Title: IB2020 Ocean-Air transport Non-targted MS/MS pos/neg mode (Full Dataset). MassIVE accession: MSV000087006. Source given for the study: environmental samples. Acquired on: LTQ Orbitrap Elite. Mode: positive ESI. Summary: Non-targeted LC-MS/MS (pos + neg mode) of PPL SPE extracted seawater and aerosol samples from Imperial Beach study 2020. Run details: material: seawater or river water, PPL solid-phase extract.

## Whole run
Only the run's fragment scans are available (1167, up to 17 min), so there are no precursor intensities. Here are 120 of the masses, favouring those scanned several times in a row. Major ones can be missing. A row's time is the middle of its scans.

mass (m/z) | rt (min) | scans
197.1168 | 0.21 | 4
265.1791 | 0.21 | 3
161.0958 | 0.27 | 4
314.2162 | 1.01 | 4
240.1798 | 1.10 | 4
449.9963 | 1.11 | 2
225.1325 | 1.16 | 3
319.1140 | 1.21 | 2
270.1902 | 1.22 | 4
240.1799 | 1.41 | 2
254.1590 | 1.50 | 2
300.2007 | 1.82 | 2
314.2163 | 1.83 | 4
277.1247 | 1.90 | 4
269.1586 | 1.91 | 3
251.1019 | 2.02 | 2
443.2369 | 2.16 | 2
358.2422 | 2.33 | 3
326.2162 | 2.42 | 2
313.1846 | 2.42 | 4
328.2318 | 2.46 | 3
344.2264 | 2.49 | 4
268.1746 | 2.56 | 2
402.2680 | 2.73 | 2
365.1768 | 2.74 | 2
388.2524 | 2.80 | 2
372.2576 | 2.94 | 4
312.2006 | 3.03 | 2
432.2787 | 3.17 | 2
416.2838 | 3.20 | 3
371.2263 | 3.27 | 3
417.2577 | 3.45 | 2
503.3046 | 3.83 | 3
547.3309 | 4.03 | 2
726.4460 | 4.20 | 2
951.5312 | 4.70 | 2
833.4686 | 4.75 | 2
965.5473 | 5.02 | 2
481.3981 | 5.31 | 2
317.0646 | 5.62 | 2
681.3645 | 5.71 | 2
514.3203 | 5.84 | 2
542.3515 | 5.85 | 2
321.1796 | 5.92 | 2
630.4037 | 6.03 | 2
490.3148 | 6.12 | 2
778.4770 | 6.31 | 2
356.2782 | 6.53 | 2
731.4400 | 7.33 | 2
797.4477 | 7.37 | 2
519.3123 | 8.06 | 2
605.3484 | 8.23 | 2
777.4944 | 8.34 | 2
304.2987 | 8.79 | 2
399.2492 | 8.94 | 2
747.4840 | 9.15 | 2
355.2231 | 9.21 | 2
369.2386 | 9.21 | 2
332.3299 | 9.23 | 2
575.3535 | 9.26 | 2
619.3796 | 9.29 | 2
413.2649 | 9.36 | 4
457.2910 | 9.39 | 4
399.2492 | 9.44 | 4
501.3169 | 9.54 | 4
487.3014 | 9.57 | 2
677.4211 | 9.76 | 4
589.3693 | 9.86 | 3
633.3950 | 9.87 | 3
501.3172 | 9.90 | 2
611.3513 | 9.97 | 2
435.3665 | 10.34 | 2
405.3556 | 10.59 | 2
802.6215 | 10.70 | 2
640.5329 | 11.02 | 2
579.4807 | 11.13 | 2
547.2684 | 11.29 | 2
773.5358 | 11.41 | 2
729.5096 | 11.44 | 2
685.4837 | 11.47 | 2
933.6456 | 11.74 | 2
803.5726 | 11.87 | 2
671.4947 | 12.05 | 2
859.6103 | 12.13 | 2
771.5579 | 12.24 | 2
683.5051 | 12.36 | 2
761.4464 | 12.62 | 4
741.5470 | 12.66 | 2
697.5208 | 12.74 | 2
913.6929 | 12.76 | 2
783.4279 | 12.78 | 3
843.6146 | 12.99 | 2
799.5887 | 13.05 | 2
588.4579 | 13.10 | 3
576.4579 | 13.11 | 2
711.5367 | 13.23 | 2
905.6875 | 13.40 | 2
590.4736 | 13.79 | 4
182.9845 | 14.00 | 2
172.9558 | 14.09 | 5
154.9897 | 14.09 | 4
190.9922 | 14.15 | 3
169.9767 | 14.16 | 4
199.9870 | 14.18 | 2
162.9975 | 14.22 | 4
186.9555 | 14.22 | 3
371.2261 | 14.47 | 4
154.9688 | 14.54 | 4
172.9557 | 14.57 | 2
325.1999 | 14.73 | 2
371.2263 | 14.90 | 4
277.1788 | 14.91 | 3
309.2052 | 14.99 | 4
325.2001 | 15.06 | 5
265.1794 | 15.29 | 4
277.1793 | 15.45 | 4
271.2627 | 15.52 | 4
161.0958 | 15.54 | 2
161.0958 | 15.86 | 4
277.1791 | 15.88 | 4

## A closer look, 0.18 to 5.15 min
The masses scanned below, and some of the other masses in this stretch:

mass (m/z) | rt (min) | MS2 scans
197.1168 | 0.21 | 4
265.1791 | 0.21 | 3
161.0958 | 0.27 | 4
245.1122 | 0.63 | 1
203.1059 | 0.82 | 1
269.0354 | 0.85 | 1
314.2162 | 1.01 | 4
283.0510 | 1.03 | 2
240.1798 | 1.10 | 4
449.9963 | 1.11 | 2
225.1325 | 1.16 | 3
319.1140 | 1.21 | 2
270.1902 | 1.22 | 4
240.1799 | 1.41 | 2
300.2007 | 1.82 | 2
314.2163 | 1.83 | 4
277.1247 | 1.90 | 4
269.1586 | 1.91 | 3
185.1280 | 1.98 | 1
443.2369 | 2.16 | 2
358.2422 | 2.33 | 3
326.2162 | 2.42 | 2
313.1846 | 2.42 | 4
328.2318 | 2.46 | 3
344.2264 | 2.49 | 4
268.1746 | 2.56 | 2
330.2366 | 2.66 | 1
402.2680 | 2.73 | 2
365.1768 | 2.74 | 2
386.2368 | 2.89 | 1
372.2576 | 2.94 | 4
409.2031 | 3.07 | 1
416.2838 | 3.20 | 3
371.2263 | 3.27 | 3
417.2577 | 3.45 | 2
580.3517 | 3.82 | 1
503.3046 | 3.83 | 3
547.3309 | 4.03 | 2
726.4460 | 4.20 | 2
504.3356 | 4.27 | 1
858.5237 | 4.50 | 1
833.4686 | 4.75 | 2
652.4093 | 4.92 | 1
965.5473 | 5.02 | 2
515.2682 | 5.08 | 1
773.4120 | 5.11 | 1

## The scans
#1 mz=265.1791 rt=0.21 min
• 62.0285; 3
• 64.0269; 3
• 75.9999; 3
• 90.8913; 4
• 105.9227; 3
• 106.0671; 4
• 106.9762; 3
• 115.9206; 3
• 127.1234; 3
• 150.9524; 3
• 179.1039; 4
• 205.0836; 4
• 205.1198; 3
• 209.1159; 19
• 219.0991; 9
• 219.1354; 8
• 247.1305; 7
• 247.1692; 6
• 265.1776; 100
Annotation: Composition C16H25O3+; not identified further.

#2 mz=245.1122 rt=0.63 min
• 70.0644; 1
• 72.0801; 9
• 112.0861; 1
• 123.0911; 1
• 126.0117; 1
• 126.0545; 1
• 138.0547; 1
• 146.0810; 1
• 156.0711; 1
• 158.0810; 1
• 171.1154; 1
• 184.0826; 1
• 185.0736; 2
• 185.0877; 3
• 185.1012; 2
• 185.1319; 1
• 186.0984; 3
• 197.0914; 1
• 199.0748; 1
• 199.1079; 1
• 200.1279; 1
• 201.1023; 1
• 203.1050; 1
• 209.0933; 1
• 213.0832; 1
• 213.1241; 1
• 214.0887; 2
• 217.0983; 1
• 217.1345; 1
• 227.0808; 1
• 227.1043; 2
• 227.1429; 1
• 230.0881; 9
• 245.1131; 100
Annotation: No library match. No formula scored well. By mass alone: 126.0545 C6H8NO2+, 123.0911 C7H11N2+, 112.0861 C5H10N3+, 72.0801 C4H10N+, 70.0644 C4H8N+. Commonly read as 70.0644 (proline immonium), though other structures fit.

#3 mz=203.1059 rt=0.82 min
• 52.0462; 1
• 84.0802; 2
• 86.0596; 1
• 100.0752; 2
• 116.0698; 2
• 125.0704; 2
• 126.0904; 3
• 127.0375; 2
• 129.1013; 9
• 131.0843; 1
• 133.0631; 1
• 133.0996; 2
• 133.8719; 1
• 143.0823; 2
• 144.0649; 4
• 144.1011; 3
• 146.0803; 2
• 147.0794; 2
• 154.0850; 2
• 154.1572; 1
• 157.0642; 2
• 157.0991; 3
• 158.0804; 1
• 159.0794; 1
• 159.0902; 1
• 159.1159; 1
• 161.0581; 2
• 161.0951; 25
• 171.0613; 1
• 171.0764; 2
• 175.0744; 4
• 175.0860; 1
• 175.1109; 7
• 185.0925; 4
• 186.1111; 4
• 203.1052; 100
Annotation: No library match. No formula scored well. Neutral losses: CO to 175.1109, C2H4 to 175.0744, C2H2O to 161.0951, CH2O2 to 157.0991. By mass alone: 129.1013 C6H13N2O+, 126.0904 C7H12NO+, 84.0802 C5H10N+.

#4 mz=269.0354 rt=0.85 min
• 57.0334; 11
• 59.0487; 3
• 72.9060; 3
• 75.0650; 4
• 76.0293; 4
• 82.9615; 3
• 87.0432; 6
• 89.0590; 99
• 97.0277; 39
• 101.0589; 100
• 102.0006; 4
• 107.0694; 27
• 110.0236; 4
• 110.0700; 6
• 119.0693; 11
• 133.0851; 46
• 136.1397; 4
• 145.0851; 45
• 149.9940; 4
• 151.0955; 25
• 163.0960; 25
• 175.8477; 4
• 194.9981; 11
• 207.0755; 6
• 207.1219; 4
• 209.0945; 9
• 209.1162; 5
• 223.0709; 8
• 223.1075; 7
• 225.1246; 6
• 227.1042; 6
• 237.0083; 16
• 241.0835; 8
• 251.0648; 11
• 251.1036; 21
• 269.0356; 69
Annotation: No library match. No formula scored well. Neutral losses: CH4O to 237.0083. By mass alone: 89.0590 C4H9O2+, 87.0432 C4H7O2+, 57.0334 C3H5O+. Commonly read as 89.0590 (polyethylene glycol unit), though other structures fit.

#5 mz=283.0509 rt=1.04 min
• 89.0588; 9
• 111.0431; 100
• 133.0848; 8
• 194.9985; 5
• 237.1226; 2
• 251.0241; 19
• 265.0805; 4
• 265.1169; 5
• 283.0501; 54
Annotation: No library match. Formula candidates: C17H12ClO2+ 0.55; C16H12O3P+ 0.14. Assuming C17H12ClO2+: fragment formulas: 251.0241 C16H8ClO+, 111.0431 C6H7O2+. Neutral losses: CH4O to 251.0241.

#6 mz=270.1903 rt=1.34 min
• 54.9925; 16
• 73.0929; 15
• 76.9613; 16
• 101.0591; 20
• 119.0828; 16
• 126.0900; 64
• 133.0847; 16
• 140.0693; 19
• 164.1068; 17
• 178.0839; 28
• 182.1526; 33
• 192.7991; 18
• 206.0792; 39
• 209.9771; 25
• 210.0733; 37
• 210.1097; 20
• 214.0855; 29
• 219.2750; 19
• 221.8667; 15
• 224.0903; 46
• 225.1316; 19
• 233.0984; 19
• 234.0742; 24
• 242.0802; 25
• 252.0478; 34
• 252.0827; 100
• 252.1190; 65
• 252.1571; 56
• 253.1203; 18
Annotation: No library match. No formula scored well. Neutral losses: C2H7N to 225.1316.

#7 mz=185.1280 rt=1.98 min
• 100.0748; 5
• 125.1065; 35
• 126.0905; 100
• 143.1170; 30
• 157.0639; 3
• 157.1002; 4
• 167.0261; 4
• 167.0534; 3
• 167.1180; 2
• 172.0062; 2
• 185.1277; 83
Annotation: [M+H]+ of C9H16N2O2, probably N-[3-(2-oxopyrrolidin-1-yl)propyl]acetamide, CC(=O)NCCCN1CCCC1=O. (p = 0.72). Class: Pyrrolidines.
Chance of each structure for C9H16N2O2 [M+H]+:
  N-[3-(2-oxopyrrolidin-1-yl)propyl]acetamide, CC(=O)NCCCN1CCCC1=O 0.72
  something else 0.28
Annotated peaks:
  100.0748 = C5H10NO+
  125.1065 = C7H13N2+
  126.0905 = C7H12NO+ (*CCCN1CCCC1=O)
  143.1170 = C7H15N2O+
  185.1277 = precursor

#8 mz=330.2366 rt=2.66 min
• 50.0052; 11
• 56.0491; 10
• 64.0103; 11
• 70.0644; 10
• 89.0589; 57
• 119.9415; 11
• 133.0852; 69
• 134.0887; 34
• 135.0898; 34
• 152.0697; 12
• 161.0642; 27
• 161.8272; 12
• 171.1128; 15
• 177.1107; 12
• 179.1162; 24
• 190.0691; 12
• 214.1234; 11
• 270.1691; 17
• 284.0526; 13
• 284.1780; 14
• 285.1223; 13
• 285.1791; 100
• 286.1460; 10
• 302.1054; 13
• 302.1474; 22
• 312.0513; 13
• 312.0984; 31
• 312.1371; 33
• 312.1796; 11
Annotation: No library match. No formula scored well. By mass alone: 133.0852 C6H13O3+, 89.0589 C4H9O2+, 70.0644 C4H8N+, 56.0491 C3H6N+. Commonly read as 133.0852 (polyethylene glycol unit), 89.0589 (polyethylene glycol unit), though other structures fit.

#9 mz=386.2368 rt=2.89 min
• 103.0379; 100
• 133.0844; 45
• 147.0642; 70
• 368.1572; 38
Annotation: Ion formula probably C16H36NO9+. (p = 0.89).
Annotated peaks:
  103.0379 = C4H7O3+
  133.0844 = C6H13O3+
  147.0642 = C6H11O4+

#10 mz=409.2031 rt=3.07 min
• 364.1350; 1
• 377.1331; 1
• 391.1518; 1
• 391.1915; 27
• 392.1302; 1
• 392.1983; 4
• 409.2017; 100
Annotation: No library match. Formula candidates: C23H26FN4O2+ 0.33; C16H34NaO10+ 0.27; C25H30ClN2O+ 0.15. Neutral losses: H2O to 391.1915.

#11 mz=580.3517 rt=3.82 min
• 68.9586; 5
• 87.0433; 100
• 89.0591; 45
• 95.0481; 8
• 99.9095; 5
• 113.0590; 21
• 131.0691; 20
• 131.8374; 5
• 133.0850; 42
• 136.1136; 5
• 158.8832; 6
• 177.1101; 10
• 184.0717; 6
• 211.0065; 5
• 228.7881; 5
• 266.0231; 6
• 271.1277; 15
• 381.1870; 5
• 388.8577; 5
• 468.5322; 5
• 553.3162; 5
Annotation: Ion formula probably C24H54NO14+. (p = 0.66).
Chance of each structure for C24H50O14 [M+NH4]+:
  OCCOCCOCCOCCOCCOCCOCCOCCOCCOCCOCCOCCOO 0.20
  OCCOCCOCCOCCOCCOCCOOCCOCCOCCOCCOCCOCCO 0.04
  something else 0.76
Annotated peaks:
  87.0433 = C4H7O2+
  89.0591 = C4H9O2+
  95.0481 = C6H7O+
  113.0590 = C6H9O2+
  131.0691 = C6H11O3+
  133.0850 = C6H13O3+
  177.1101 = C8H17O4+
  211.0065 = C5H7O9+

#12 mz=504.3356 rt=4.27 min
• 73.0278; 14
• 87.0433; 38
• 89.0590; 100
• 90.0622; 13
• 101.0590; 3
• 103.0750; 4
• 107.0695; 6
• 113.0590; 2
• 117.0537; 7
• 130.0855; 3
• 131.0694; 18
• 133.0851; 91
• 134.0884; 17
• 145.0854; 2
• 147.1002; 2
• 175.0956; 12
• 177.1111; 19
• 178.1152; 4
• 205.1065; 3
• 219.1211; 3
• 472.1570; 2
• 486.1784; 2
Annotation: Ion C22H50NO11+, likely [M+NH4]+ of C22H46O11; structure open. (p = 0.82). Class: Organooxygen compounds.
Chance of each structure for C22H46O11 [M+NH4]+:
  CCOCCOCCOCCOCCOCCOCCOCCOCCOCCOCCO 0.10
  OCCOCCOCCOCCOCCCCOCCOCCOCCOCCOCCO 0.07
  something else 0.83
Annotated peaks:
  73.0278 = C3H5O2+
  87.0433 = C4H7O2+
  89.0590 = C4H9O2+
  107.0695 = C4H11O3+
  117.0537 = C5H9O3+
  131.0694 = C6H11O3+
  133.0851 = C6H13O3+
  175.0956 = C8H15O4+
  177.1111 = C8H17O4+

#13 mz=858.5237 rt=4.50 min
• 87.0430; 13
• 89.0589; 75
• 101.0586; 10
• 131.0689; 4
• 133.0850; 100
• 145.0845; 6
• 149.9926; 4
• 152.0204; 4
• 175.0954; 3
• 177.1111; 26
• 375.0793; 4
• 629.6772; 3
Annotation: Ion formula probably C37H80NO20+. (p = 0.69).
Annotated peaks:
  87.0430 = C4H7O2+
  89.0589 = C4H9O2+
  101.0586 = C5H9O2+
  133.0850 = C6H13O3+
  145.0845 = C7H13O3+
  177.1111 = C8H17O4+

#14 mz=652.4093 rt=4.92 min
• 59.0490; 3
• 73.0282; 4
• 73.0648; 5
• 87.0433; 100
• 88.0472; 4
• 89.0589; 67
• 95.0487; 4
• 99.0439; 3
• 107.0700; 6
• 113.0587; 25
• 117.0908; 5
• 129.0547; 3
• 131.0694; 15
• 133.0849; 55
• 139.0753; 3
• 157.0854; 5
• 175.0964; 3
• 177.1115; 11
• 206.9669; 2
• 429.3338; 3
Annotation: Tentatively HO-PEG14-OH, OCCOCCOCCOCCOCCOCCOCCOCCOCCOCCOCCOCCOCCOCCO (C28H58O15, [M+NH4]+). (p = 0.68). Class: Organooxygen compounds.
Chance of each structure for C28H58O15 [M+NH4]+:
  HO-PEG14-OH, OCCOCCOCCOCCOCCOCCOCCOCCOCCOCCOCCOCCOCCOCCO 0.68
  something else 0.32
Annotated peaks:
  73.0282 = C3H5O2+
  73.0648 = C4H9O+
  87.0433 = C4H7O2+
  89.0589 = C4H9O2+
  107.0700 = C4H11O3+
  113.0587 = C6H9O2+
  117.0908 = C6H13O2+
  131.0694 = C6H11O3+
  133.0849 = C6H13O3+
  157.0854 = C8H13O3+
  177.1115 = C8H17O4+

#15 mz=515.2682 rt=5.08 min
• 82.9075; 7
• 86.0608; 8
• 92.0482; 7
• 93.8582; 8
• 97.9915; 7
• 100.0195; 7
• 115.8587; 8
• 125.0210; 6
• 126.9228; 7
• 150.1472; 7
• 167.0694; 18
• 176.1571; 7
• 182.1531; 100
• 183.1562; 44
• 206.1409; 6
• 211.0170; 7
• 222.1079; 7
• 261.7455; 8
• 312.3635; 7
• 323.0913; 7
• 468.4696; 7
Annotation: Ion formula probably C22H43O13+. This scan alone may not settle the call.

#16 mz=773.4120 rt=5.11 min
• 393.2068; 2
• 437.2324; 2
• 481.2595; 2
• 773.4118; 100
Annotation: Ion C33H66NaO18+, likely [M+Na]+ of C33H66O18; structure open. (p = 0.77). Class: Carboxylic acids and derivatives.
Chance of each structure for C33H66O18 [M+Na]+:
  COC(=O)COCCOCCOCCOCCOCCOCCOCCOCCOCCOCCOCCOCCOCCOCCOCCO 0.23
  O=C(O)CCOCCOCCOCCOCCOCCOCCOCCOCCOCCOCCOCCOCCOCCOCCOCCO 0.19
  something else 0.58
Annotated peaks:
  393.2068 = C16H34NaO9+
  437.2324 = C18H38NaO10+
  773.4118 = precursor

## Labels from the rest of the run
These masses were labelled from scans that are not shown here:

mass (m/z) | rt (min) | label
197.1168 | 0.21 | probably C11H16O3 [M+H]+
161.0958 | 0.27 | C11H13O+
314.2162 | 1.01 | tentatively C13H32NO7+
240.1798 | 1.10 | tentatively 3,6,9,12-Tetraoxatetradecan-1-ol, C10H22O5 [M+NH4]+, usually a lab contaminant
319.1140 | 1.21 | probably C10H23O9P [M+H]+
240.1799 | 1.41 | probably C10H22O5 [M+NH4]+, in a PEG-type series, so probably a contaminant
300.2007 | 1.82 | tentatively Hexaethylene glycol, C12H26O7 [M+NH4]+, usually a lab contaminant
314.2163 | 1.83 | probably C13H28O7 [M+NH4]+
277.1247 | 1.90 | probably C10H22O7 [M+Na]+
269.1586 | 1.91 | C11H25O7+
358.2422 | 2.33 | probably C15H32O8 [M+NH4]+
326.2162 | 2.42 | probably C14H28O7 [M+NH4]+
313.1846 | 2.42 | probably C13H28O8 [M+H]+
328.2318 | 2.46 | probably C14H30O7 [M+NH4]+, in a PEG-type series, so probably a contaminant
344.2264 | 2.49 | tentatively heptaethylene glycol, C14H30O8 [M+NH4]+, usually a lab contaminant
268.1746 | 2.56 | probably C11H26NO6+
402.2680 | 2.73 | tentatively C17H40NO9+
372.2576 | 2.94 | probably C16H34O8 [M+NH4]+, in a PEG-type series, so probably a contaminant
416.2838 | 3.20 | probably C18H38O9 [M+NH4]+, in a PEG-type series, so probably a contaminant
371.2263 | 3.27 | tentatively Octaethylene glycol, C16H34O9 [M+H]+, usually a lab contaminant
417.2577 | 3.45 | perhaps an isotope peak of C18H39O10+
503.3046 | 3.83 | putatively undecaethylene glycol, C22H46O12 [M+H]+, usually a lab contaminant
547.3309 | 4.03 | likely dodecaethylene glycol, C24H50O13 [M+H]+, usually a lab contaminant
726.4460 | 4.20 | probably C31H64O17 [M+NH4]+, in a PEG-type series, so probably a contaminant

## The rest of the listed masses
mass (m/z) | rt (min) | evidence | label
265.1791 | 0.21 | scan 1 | probably C16H25O3+
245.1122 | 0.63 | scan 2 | not assigned
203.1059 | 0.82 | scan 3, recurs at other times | not assigned (perhaps background, or a peak's tail)
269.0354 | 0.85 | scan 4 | not assigned
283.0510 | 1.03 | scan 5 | not assigned
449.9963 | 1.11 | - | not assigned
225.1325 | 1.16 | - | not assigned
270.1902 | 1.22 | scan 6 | not assigned
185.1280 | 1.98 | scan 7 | likely N-[3-(2-oxopyrrolidin-1-yl)propyl]acetamide, C9H16N2O2 [M+H]+
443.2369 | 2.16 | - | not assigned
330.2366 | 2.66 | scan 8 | not assigned
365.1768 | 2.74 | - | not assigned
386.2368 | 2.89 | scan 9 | tentatively C16H36NO9+
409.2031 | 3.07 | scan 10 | not assigned
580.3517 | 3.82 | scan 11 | tentatively C24H54NO14+
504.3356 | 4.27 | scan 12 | probably C22H46O11 [M+NH4]+
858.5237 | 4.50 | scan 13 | tentatively C37H80NO20+
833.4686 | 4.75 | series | probably a PEG-type polymer or detergent, one of a series with steps of C2H4O
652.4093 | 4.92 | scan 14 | tentatively HO-PEG14-OH, C28H58O15 [M+NH4]+, usually a lab contaminant
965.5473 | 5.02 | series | probably a PEG-type polymer or detergent, one of a series with steps of C2H4O
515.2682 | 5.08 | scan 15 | tentatively C22H43O13+
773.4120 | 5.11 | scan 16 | probably C33H66O18 [M+Na]+